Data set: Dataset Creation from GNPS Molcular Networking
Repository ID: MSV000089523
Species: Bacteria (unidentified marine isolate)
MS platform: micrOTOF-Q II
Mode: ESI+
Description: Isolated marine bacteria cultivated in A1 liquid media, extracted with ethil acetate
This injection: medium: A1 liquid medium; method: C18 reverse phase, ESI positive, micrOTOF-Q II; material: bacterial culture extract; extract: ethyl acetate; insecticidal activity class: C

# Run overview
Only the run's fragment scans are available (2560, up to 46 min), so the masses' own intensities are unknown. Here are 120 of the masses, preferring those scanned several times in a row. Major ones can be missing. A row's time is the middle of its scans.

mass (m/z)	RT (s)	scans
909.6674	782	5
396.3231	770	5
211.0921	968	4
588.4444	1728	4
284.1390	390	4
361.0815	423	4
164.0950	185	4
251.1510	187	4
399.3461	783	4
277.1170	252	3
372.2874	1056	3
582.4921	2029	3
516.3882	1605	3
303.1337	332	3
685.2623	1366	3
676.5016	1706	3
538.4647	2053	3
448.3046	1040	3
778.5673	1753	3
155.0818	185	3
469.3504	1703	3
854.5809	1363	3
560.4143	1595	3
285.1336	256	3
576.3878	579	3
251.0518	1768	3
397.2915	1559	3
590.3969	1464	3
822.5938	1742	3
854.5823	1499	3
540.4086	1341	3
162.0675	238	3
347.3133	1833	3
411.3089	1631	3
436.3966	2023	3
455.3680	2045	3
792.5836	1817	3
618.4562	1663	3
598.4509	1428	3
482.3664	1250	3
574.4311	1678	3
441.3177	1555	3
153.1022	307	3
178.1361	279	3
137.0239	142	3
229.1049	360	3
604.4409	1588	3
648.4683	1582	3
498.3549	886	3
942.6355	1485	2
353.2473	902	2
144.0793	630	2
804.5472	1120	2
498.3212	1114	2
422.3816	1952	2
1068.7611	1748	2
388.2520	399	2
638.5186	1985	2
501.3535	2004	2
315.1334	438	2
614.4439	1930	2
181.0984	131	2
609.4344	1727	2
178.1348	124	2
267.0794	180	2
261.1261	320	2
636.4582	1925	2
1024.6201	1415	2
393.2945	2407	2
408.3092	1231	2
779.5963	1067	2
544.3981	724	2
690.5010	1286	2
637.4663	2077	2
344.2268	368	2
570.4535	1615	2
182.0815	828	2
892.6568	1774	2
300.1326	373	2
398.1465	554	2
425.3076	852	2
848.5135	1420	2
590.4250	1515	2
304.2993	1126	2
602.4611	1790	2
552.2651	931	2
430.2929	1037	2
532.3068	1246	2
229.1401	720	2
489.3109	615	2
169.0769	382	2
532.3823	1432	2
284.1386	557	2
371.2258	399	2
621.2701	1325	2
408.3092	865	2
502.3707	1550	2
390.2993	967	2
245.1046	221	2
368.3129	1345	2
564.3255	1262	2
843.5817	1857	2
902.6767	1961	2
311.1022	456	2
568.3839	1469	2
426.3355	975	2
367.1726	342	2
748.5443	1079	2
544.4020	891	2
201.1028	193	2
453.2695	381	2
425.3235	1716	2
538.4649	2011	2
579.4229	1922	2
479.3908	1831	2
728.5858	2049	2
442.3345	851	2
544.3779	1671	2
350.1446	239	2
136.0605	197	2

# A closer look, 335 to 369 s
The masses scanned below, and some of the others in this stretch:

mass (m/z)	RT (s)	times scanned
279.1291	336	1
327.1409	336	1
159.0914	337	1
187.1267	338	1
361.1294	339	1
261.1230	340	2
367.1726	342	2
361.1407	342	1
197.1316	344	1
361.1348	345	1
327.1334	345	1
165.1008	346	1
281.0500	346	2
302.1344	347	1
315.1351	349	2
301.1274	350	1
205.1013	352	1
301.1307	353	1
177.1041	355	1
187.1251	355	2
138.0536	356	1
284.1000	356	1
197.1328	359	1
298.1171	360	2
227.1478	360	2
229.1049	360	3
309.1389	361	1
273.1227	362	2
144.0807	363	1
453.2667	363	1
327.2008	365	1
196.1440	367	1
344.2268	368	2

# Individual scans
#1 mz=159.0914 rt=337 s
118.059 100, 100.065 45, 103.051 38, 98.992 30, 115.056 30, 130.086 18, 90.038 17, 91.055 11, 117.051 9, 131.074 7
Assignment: Likely formula C10H10N2 ([M+H]+, ion C10H11N2+). Much of the strong signal is not assigned to this ion.

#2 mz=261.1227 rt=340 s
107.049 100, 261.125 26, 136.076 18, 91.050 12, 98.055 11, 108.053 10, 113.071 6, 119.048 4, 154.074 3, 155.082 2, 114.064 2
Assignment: Level 2: cyclo(tyrosyl-prolyl) | C14H16N2O3 | [M+H]+ | O=C1C(Cc2ccc(O)cc2)N=C(O)C2CCCN12.
Peak assignments:
91.050 C2H7N2O2+ (C12H10O lost)
107.049 C7H7O+ hydroxybenzyl
113.071 C5H9N2O+ (C9H8O2 lost)
119.048 C8H7O+ (C6H10N2O2 lost)
136.076 C8H10NO+ tyrosine immonium
155.082 C7H11N2O2+ (piece *C1N=C(O)C2CCCN2C1=O)
261.125 C14H17N2O3+ precursor

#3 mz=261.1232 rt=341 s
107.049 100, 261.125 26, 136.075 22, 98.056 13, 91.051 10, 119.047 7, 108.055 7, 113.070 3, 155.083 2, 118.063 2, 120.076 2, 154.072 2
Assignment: Tentative: cyclo(tyrosyl-prolyl) (C14H16N2O3, [M+H]+), O=C1C(Cc2ccc(O)cc2)N=C(O)C2CCCN12, or a close isomer.
Peak assignments:
91.051 C2H7N2O2+ (C12H10O lost)
107.049 C7H7O+ (C7H10N2O2 lost)
113.070 C5H9N2O+ (C9H8O2 lost)
118.063 C8H8N+ (C6H9NO3 lost)
119.047 C8H7O+ (C6H10N2O2 lost)
136.075 C8H10NO+ (C6H7NO2 lost)
155.083 C12H11+ (C2H6N2O3 lost)
261.125 C14H17N2O3+ precursor

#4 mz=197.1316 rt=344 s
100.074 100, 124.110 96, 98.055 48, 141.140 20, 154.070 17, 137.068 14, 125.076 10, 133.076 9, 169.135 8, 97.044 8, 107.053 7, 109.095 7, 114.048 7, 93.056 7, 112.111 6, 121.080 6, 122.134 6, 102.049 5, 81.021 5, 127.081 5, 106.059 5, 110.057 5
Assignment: Fragments with one fitting formula: 141.140 C8H17N2+. Formula: undetermined. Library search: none.

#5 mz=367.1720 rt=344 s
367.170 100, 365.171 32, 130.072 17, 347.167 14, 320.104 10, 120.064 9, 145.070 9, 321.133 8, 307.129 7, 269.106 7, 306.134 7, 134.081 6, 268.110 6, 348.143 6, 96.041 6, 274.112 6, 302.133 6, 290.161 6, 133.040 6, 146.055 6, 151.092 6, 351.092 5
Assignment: Fragments with one fitting formula: 120.064 C4H10NO3+. Formula: undetermined. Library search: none.

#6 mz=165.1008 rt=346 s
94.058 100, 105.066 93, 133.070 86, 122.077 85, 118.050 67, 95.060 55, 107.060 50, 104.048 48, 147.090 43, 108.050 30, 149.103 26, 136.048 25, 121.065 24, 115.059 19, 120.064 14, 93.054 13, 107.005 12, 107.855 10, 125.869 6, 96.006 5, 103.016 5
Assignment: Neutral losses: H2O to 147.090. Formula: undetermined. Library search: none.

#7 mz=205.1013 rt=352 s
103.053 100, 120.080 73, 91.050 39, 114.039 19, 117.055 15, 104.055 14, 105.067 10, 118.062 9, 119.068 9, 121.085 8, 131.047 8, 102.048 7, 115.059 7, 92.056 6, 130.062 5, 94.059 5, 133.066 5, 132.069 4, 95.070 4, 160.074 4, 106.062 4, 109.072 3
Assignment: The ion at 103.053 would be the monomer if this is a proton-bound dimer. Formula candidates: C8H17N2O2S+, score 0.13. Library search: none.

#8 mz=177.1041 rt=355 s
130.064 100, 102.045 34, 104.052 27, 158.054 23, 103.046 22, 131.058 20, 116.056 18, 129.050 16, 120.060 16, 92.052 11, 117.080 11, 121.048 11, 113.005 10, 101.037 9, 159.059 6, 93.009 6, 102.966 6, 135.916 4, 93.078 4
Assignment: The ion is C10H13N2O+. A better scan would help confirm this. Much of the strong signal is not assigned to this ion.

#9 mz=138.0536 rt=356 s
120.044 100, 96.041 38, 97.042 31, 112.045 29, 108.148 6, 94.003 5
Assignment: Ion formula probably C7H8NO2+. A better scan would help confirm this.
Peak assignments:
120.044 C7H6NO+ (H2O lost)

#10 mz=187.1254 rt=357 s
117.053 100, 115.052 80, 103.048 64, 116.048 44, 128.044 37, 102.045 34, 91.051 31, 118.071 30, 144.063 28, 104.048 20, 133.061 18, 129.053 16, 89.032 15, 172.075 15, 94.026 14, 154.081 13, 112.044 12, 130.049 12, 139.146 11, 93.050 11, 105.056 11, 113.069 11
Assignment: Formula: undetermined. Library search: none.

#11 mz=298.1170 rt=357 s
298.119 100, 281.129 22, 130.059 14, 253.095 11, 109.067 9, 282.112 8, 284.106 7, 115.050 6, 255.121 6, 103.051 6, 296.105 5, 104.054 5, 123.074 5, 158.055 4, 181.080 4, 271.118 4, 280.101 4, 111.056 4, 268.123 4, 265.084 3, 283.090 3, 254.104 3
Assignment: Neutral losses: CH3NO to 253.095. Fragments with one fitting formula: 111.056 C5H7N2O+. Formula: undetermined. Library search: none.

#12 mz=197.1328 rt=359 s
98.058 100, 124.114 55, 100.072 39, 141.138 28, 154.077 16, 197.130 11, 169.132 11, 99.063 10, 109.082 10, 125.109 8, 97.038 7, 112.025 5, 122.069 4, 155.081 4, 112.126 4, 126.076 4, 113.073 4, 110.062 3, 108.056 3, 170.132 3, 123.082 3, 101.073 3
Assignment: Formula: undetermined. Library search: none.

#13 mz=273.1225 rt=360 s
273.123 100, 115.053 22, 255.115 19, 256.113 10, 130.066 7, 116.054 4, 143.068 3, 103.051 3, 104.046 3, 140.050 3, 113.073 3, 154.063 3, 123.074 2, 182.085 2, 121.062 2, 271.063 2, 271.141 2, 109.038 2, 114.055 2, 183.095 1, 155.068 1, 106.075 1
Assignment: Likely formula C15H16N2O3 ([M+H]+, ion C15H17N2O3+). A better scan would help confirm this.
Peak assignments:
103.051 C3H7N2O2+ (C12H10O lost)
109.038 C5H5N2O+ (C10H12O2 lost)
114.055 C5H8NO2+ (C10H9NO lost)
115.053 C9H7+ (C6H10N2O3 lost)
121.062 C3H9N2O3+ (C12H8 lost)
130.066 C9H8N+ (C6H9NO3 lost)
140.050 C10H6N+ (C5H11NO3 lost)
143.068 C7H11O3+ (C8H6N2 lost)
154.063 C11H8N+ (C4H9NO3 lost)
155.068 C8H11O3+ (C7H6N2 lost)
255.115 C15H15N2O2+ (H2O lost)
273.123 C15H17N2O3+ precursor

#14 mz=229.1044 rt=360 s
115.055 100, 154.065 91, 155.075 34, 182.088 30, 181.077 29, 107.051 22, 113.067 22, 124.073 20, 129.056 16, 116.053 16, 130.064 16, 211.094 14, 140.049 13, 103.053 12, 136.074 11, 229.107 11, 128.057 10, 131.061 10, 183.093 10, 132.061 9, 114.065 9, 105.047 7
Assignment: The ion at 115.055 would be the monomer if this is a proton-bound dimer. Neutral losses: H2O to 211.094. Formula: undetermined. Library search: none.

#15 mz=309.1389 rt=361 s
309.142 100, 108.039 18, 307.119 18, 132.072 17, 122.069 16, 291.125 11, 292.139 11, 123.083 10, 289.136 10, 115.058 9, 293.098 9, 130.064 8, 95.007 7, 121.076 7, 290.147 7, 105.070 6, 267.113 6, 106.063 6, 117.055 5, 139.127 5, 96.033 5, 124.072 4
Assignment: Neutral losses: H2O to 291.125. Formula: undetermined. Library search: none.

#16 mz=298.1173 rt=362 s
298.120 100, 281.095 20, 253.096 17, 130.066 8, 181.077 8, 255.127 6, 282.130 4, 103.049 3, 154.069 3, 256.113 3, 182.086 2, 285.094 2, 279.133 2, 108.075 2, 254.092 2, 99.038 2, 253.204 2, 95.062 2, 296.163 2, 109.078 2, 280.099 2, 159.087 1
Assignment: Neutral losses: CH3NO to 253.096. Formula candidates: C14H21NO4P+, score 0.16. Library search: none.

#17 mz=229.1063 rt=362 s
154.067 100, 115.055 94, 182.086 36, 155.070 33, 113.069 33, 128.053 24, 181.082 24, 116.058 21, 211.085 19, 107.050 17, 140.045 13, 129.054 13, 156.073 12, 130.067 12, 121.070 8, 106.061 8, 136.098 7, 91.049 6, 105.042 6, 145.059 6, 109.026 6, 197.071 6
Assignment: The ion at 115.055 would be the monomer if this is a proton-bound dimer. Formula: undetermined. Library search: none.

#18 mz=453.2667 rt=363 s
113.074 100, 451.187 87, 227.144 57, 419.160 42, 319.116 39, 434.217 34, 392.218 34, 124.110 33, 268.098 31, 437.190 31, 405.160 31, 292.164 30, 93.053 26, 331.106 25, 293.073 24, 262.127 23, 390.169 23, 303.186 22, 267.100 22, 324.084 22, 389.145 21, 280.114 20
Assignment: Fragments with one fitting formula: 93.053 C3H9O3+. Formula: undetermined. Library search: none.

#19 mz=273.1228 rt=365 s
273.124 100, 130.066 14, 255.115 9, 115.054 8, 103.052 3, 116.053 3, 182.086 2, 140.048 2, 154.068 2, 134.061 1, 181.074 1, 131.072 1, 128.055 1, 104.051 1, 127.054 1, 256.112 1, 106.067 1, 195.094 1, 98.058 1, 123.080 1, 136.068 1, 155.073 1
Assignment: Likely formula C15H16N2O3 ([M+H]+, ion C15H17N2O3+).
Peak assignments:
98.058 C5H8NO+ (C10H9NO2 lost)
104.051 C7H6N+ (C8H11NO3 lost)
115.054 C9H7+ (C6H10N2O3 lost)
123.080 C8H11O+ (C7H6N2O2 lost)
127.054 C10H7+ (C5H10N2O3 lost)
130.066 C9H8N+ (C6H9NO3 lost)
134.061 C8H8NO+ (C7H9NO2 lost)
140.048 C10H6N+ (C5H11NO3 lost)
181.074 C12H9N2+ (C3H8O3 lost)
273.124 C15H17N2O3+ precursor

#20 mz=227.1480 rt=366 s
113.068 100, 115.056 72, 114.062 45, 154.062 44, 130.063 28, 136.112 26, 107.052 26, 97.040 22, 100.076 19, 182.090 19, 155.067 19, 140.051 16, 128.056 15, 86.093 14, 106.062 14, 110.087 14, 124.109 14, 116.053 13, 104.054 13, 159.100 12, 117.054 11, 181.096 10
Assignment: Neutral losses: C2H7N to 182.090. Fragments with one fitting formula: 97.040 C4H5N2O+. Formula: undetermined. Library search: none.

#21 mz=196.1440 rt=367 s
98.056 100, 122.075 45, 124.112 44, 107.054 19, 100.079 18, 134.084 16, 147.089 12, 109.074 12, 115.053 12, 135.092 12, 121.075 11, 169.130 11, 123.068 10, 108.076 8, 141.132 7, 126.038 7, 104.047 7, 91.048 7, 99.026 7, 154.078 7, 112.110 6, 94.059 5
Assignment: Fragments with one fitting formula: 124.112 C8H14N+, 112.110 C7H14N+. Formula: undetermined. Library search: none.

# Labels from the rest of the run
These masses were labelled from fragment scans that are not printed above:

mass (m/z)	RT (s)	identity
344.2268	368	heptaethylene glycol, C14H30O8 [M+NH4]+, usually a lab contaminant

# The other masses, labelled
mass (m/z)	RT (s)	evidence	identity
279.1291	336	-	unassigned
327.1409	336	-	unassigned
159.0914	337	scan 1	probably C10H10N2 [M+H]+ (the spectrum may be mixed)
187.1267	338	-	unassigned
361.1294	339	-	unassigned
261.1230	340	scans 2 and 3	putatively cyclo(tyrosyl-prolyl), C14H16N2O3 [M+H]+
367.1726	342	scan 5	unassigned
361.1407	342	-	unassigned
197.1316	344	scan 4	unassigned
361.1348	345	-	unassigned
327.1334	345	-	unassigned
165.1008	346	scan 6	unassigned
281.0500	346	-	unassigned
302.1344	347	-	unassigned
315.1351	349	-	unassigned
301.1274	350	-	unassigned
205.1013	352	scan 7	unassigned
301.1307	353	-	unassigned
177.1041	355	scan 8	probably C10H13N2O+ (the spectrum may be mixed)
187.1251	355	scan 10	unassigned
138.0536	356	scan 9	tentatively C7H8NO2+
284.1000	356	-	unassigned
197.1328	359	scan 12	unassigned
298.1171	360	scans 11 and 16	unassigned
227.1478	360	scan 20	unassigned
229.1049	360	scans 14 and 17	unassigned
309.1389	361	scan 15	unassigned
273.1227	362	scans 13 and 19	probably C15H16N2O3 [M+H]+
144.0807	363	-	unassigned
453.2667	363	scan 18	unassigned
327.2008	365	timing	probably [M+H]+ of the molecule that gives 344.2268 (heptaethylene glycol), usually a lab contaminant
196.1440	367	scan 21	unassigned

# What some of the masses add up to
- At 368 s, 2 masses probably come from one molecule, heptaethylene glycol (C14H30O8), usually a lab contaminant: 344.2268 [M+NH4]+ and 327.2008 [M+H]+.